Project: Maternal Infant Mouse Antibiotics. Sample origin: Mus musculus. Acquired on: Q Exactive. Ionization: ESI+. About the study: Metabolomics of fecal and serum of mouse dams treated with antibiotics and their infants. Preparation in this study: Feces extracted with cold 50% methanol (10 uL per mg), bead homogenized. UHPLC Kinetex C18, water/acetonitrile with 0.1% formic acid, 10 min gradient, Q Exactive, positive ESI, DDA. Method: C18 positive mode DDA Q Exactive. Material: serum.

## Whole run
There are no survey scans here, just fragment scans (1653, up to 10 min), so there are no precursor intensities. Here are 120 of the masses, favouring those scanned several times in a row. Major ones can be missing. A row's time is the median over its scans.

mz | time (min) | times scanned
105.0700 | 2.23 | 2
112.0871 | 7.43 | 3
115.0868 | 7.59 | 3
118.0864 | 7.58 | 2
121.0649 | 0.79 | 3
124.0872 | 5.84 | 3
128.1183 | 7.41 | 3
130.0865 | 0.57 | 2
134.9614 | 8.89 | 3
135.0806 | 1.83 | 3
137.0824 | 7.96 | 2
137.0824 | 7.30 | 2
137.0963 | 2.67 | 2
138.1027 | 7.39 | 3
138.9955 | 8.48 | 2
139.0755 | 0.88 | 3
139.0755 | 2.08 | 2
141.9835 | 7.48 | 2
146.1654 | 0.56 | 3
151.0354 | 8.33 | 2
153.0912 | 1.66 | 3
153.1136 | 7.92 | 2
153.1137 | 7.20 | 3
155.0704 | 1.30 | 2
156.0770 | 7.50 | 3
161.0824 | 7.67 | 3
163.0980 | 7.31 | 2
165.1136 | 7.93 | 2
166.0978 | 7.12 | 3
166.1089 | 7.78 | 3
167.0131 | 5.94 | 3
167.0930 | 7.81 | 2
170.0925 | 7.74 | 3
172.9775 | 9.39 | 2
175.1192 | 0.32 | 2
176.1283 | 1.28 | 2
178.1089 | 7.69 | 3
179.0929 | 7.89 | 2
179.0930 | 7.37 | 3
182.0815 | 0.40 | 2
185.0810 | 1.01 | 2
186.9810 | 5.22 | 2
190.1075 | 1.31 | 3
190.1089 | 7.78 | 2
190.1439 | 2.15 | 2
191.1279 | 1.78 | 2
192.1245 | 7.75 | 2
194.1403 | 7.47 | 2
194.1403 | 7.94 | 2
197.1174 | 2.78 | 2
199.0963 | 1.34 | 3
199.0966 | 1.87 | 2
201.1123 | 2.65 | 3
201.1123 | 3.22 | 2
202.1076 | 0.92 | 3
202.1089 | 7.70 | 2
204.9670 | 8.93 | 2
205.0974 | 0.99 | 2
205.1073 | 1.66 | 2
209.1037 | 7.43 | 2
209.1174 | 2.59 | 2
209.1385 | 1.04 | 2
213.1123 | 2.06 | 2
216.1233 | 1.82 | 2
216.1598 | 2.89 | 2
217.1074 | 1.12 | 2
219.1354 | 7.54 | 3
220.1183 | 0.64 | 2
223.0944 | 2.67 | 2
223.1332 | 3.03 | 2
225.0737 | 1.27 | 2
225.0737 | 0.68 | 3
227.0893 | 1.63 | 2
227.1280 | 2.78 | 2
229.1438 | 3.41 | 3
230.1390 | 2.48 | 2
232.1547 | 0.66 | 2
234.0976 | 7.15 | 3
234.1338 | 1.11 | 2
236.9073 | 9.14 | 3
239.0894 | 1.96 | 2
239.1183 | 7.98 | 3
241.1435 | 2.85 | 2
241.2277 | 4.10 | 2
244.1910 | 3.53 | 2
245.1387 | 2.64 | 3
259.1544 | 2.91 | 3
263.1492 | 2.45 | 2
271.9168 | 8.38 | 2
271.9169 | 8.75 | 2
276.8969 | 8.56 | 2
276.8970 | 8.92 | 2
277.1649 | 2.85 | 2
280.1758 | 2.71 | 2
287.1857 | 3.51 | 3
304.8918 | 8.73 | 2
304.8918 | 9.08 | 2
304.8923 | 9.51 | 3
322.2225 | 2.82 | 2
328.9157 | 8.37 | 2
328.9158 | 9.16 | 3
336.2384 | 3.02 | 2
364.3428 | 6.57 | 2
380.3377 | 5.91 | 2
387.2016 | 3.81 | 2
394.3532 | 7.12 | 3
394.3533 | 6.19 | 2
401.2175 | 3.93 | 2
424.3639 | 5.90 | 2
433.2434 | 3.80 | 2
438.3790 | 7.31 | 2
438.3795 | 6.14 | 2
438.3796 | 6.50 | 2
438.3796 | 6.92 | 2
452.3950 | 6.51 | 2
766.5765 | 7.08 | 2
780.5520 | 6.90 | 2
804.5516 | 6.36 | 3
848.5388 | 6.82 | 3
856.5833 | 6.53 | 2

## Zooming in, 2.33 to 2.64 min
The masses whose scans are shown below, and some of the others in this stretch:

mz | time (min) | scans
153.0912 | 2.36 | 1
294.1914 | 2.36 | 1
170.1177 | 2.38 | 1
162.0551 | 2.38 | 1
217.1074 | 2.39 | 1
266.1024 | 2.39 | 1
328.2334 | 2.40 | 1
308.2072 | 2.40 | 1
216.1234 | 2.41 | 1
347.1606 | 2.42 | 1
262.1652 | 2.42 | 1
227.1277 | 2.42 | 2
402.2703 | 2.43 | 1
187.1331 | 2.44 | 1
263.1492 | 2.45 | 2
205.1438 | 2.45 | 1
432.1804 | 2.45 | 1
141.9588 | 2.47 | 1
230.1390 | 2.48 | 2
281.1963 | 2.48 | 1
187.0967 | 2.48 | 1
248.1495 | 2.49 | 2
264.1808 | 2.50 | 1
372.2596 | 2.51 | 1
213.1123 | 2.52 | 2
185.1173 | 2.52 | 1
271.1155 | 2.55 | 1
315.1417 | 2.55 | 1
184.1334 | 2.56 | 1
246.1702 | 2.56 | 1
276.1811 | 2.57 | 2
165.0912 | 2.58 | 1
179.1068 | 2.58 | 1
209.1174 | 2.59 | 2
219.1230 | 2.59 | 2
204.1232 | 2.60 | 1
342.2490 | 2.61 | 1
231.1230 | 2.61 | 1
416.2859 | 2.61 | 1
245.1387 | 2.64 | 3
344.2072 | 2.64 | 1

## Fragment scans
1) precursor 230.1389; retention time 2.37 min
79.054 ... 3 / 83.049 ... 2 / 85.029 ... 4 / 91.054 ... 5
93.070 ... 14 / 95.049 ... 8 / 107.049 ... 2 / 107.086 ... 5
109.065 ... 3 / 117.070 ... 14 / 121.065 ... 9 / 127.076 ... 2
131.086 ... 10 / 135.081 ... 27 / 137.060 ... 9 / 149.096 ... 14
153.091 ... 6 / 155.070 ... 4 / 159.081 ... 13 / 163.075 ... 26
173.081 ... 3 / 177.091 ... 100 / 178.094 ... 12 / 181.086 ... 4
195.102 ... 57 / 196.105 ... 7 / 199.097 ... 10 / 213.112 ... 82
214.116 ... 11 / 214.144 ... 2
C11H20NO4+; most likely C11H16O4 as [M+NH4]+. No structure assigned. Confidence 0.96.
Ranked candidates for C11H16O4 [M+NH4]+:
  3-(2-methyl-5-oxooxolan-2-yl)hexane-2,5-dione, CC(=O)CC(C(C)=O)C1(C)CCC(=O)O1 (8%)
  CC(=O)CCCC(=O)C1(C)CCC(=O)O1 (in silico) (7%)
  something else (85%)

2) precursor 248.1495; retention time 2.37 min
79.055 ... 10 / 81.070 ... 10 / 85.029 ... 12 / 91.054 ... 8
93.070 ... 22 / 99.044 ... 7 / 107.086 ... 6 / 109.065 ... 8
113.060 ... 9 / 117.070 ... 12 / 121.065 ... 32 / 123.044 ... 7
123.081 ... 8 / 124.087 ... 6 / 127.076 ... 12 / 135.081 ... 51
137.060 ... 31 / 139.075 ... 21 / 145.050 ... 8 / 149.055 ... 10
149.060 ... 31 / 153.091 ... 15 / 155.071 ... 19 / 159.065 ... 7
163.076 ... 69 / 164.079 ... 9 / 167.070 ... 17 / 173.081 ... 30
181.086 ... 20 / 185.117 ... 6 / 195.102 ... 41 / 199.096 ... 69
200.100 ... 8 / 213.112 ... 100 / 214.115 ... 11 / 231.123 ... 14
Composition C11H22NO5+; not identified further. Confidence 1.00.

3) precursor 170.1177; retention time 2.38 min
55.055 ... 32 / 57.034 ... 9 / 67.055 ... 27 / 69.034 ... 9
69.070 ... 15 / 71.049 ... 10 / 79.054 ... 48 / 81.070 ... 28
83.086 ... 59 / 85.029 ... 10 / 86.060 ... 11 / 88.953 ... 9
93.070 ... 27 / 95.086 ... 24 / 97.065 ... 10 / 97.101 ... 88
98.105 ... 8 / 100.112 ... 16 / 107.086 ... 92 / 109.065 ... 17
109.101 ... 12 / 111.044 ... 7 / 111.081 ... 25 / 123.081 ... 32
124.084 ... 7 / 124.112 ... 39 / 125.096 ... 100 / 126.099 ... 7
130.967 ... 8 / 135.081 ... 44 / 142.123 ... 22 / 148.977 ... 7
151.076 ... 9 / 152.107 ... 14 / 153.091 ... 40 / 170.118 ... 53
Composition C9H16NO2+; not identified further. Confidence 1.00.

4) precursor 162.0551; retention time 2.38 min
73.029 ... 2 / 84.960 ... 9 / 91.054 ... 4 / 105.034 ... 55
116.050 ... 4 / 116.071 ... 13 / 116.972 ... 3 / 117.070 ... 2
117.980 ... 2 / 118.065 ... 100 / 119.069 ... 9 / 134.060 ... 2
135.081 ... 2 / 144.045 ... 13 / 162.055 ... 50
Composition C9H8NO2+; not identified further. Confidence 0.99.
Ranked candidates:
  2-phenyloxazol-5(4H)-one, O=C1CN=C(c2ccccc2)O1 as [M+H]+ (13%)
  Hippuric acid, O=C(O)CNC(=O)c1ccccc1 as [M+H-H2O]+ (5%)
  something else (82%)

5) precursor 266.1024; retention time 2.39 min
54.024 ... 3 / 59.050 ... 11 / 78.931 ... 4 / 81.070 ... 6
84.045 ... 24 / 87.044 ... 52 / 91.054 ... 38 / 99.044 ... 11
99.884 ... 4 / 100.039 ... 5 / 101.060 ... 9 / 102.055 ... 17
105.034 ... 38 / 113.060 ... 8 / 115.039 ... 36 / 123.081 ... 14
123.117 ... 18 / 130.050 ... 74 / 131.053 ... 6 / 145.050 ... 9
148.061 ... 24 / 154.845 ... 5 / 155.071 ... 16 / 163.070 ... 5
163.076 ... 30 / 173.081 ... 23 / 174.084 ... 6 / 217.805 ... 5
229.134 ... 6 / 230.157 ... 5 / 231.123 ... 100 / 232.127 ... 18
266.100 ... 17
Composition C13H16NO5+; not identified further. Confidence 0.99. Likely class: Carboxylic acids and derivatives.

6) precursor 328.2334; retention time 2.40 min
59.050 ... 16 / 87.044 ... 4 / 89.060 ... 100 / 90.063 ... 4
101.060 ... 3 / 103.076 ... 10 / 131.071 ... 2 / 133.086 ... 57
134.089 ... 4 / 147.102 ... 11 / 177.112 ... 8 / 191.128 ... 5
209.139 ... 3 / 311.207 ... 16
Assigned product ions: 311.207 C14H31O7+, 147.102 C7H15O3+, 133.086 C6H13O3+, 103.076 C5H11O2+, 89.060 C4H9O2+, 59.050 C3H7O+. C14H34NO7+; most likely C14H30O7 as [M+NH4]+. No structure assigned. Confidence 0.98. Likely class: Organooxygen compounds.
Ranked candidates for C14H30O7 [M+NH4]+:
  OCCCOCCOCCOCCOCCOCCCO (10%)
  OCCCOCCCOCCOCCOCCOCCO (in silico) (5%)
  CC(O)COC(C)COCCOCCOCCOCCO (in silico) (4%)
  something else (81%)

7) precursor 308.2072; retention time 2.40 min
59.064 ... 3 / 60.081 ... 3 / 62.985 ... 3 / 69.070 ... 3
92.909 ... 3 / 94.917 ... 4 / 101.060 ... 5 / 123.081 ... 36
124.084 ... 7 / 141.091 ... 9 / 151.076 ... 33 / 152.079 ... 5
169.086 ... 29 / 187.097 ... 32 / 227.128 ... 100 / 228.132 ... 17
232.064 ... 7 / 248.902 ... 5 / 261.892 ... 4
C14H30NO6+; most likely C14H26O6 as [M+NH4]+. No structure assigned. Confidence 0.79.

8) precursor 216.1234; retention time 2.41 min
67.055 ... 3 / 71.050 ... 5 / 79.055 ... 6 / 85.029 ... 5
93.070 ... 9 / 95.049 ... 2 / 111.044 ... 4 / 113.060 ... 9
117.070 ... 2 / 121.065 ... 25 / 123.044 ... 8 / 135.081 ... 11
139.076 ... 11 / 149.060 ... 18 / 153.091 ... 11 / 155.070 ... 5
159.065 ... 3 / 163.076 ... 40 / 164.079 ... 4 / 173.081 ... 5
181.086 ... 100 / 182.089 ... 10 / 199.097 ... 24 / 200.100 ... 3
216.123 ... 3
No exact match. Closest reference: 2-((1S)-1-Hydroxypentyl)-4-methoxy-2,3-dihydropyran-6-one, CCCCC(O)C1CC(OC)=CC(=O)O1 ([M+NH4]+ 232.1543), shifted by -16.0313 (-CH4). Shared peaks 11, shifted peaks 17. That gives C10H14O4 ([M+NH4]+). The scaffold is a hypothesis.

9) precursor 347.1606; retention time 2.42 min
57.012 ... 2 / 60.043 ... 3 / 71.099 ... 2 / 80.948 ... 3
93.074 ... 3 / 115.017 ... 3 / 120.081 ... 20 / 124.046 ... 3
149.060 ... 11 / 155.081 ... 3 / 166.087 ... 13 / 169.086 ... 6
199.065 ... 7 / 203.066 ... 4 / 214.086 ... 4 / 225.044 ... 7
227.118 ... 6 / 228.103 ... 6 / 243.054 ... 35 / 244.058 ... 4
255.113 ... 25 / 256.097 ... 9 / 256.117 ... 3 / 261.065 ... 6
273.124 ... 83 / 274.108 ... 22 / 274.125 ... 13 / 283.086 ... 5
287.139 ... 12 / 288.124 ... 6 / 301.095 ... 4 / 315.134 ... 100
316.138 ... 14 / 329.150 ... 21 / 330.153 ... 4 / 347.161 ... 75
Composition C18H23N2O5+; not identified further. Confidence 0.99.

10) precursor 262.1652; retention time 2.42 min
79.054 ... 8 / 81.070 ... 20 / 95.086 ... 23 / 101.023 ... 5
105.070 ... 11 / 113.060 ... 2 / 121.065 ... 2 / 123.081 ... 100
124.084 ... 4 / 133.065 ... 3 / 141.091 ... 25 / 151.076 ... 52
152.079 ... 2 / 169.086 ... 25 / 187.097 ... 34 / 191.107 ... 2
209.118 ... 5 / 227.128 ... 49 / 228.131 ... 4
C12H24NO5+; most likely C12H20O5 as [M+NH4]+. No structure assigned. Confidence 0.98.

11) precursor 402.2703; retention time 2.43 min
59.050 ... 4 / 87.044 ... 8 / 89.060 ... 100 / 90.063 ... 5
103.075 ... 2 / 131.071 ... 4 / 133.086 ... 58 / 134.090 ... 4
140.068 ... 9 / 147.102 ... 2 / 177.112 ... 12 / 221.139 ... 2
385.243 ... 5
Assigned product ions: 177.112 C8H17O4+, 133.086 C6H13O3+, 89.060 C4H9O2+, 87.044 C4H7O2+. C17H40NO9+; most likely C17H36O9 as [M+NH4]+. No structure assigned. Confidence 0.97. Likely class: Organooxygen compounds.
Ranked candidates for C17H36O9 [M+NH4]+:
  COCCOCCOCCOCCOCCOCCOCCOCCO (23%)
  OCCOCCOCCOCCCOCCOCCOCCOCCO (in silico) (6%)
  OCCOCCOCCCOCCOCCOCCOCCOCCO (in silico) (3%)
  something else (68%)

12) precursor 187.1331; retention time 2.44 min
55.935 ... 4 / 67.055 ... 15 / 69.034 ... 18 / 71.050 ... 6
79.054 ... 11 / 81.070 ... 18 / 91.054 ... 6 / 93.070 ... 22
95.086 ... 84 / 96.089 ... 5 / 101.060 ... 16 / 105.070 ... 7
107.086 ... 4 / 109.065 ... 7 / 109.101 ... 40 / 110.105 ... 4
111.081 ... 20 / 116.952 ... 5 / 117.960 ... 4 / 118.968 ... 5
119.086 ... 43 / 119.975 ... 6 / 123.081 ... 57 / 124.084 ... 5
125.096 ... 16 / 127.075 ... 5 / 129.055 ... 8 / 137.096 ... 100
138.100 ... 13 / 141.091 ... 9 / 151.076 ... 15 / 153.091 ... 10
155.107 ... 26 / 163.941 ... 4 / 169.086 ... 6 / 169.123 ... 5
Composition C10H19O3+; not identified further. Confidence 0.99.

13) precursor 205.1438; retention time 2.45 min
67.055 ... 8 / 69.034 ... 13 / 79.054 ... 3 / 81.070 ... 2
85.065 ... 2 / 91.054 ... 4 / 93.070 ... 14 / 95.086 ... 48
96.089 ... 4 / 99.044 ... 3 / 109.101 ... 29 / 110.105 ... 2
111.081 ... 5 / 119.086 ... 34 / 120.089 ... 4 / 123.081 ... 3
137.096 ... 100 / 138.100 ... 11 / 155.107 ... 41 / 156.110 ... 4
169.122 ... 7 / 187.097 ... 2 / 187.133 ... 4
Fragments: 137.096 C9H13O+, 95.086 C7H11+. C10H21O4+; most likely C10H20O4 as [M+H]+. No structure assigned. Confidence 0.97.
Ranked candidates for C10H20O4 [M+H]+:
  methyl (6S)-6,9-dihydroxynonanoate, COC(=O)CCCCC(O)CCCO (7%)
  COC(=O)CCCC(O)CCCCO (in silico) (5%)
  methyl (4R)-4,9-dihydroxynonanoate, COC(=O)CCC(O)CCCCCO (3%)
  something else (85%)

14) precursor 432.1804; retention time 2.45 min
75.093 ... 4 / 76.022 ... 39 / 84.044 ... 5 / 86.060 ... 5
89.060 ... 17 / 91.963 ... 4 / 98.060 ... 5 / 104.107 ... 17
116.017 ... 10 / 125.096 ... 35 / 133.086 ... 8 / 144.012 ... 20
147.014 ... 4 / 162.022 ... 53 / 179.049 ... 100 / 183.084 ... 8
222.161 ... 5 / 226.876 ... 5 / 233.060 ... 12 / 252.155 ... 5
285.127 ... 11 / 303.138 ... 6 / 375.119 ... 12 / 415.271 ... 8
Tentative composition C18H30N3O7S+. Confidence 0.82.

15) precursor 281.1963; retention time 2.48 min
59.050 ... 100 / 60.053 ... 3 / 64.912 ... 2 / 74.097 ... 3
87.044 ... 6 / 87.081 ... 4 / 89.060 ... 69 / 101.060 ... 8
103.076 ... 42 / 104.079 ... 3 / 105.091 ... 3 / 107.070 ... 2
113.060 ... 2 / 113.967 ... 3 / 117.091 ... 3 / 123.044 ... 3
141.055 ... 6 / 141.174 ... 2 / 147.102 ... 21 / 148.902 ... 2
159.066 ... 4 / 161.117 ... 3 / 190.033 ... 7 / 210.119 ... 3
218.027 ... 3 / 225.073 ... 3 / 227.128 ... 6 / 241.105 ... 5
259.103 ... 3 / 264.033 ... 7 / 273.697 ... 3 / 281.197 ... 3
C13H29O6+; most likely C13H28O6 as [M+H]+. No structure assigned. Confidence 0.97. Likely class: Organooxygen compounds.

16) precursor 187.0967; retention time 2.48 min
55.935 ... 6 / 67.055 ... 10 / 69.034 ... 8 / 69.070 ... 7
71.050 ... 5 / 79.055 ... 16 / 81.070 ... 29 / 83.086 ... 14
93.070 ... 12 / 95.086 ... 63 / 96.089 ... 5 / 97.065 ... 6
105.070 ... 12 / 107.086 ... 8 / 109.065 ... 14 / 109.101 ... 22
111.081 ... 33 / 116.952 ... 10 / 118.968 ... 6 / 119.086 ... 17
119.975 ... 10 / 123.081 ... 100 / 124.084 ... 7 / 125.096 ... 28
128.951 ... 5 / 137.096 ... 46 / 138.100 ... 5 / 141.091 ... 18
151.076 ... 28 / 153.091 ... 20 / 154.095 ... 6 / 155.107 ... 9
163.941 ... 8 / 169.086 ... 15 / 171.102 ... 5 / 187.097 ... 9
Fragment formulas: 123.081 C8H11O+, 111.081 C7H11O+, 95.086 C7H11+, 81.070 C6H9+. Composition C9H15O4+; not identified further. Confidence 0.99.

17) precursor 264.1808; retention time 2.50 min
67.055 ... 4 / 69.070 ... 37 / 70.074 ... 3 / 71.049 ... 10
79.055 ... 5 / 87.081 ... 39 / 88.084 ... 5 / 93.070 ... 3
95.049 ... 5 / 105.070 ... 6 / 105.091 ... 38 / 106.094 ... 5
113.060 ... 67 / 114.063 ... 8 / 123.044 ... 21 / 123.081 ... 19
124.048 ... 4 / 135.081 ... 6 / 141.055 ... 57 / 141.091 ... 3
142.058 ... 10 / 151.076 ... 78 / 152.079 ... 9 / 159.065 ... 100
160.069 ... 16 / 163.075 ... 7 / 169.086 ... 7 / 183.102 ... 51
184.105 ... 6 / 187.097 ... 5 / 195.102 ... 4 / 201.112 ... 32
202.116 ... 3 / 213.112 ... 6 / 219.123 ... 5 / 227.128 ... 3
Composition C12H26NO5+; not identified further. Confidence 0.94.

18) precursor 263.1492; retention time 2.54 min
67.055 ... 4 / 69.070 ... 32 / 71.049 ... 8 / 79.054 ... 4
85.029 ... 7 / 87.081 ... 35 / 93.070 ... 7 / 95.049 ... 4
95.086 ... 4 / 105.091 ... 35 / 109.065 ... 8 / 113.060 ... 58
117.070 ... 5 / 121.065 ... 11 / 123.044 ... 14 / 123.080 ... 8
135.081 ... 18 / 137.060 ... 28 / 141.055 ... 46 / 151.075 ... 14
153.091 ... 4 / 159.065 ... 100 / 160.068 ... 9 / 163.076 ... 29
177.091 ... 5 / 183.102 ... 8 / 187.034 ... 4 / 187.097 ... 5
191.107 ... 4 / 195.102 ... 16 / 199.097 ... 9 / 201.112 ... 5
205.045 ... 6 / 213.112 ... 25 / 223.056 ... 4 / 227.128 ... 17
Fragment formulas: 159.065 C7H11O4+, 113.060 C6H9O2+. C12H23O6+; most likely C12H22O6 as [M+H]+. No structure assigned. Confidence 0.91.

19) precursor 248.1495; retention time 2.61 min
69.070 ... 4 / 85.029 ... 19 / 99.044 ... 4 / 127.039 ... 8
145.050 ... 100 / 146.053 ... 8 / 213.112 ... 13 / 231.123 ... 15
C11H22NO5+; most likely C11H18O5 as [M+NH4]+. No structure assigned. Confidence 0.99.
Ranked candidates for C11H18O5 [M+NH4]+:
  3-(2-tert-butyl-6-oxo-1,3-dioxan-4-yl)propanoic acid, CC(C)(C)C1OC(=O)CC(CCC(=O)O)O1 (16%)
  something else (84%)

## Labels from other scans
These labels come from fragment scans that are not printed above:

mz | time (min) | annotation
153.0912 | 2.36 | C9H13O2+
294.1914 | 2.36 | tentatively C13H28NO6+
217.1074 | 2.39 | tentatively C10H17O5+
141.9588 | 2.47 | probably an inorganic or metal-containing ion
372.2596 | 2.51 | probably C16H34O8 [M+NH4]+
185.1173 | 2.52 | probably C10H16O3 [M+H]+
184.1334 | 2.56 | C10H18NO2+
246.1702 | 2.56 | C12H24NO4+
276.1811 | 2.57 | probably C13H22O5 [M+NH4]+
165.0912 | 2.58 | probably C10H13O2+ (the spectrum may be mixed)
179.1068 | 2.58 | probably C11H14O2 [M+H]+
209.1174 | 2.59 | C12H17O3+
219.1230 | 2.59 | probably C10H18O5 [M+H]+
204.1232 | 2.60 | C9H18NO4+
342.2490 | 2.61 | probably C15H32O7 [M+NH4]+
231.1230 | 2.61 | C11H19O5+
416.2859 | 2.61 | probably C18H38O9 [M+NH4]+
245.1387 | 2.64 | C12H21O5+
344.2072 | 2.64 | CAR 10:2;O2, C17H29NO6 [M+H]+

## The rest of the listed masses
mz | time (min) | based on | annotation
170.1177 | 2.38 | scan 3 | C9H16NO2+
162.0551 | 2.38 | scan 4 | C9H8NO2+
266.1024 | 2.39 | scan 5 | C13H16NO5+
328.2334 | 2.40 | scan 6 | probably C14H30O7 [M+NH4]+
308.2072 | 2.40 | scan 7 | probably C14H26O6 [M+NH4]+
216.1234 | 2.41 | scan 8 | probably C10H14O4 [M+NH4]+
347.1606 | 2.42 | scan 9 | C18H23N2O5+
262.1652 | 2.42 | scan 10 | probably C12H20O5 [M+NH4]+
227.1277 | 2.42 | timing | probably [M+H-H2O]+ of the molecule that gives 262.1652 (C12H20O5)
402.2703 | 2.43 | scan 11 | probably C17H36O9 [M+NH4]+
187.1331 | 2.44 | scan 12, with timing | probably [M+H-H2O]+ of the molecule that gives 205.1438 (C10H20O4)
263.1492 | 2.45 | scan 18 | probably C12H22O6 [M+H]+
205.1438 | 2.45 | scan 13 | probably C10H20O4 [M+H]+
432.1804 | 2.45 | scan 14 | tentatively C18H30N3O7S+
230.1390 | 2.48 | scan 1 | probably C11H16O4 [M+NH4]+
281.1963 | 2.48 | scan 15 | probably C13H28O6 [M+H]+
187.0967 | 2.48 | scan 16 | C9H15O4+
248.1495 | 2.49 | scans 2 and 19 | probably C11H18O5 [M+NH4]+
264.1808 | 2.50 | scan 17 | C12H26NO5+
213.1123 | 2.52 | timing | probably [M+H-H2O]+ of the molecule that gives 248.1495 (C11H18O5)
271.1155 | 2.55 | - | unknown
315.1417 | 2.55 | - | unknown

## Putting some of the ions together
- At 2.42 min, 2 masses probably come from one molecule, C12H20O5: 262.1652 [M+NH4]+ and 227.1277 [M+H-H2O]+.
- At 2.45 min, 2 masses probably come from one molecule, C10H20O4: 205.1438 [M+H]+ and 187.1331 [M+H-H2O]+.
- At 2.49 min, 2 masses probably come from one molecule, C11H18O5: 248.1495 [M+NH4]+ and 213.1123 [M+H-H2O]+.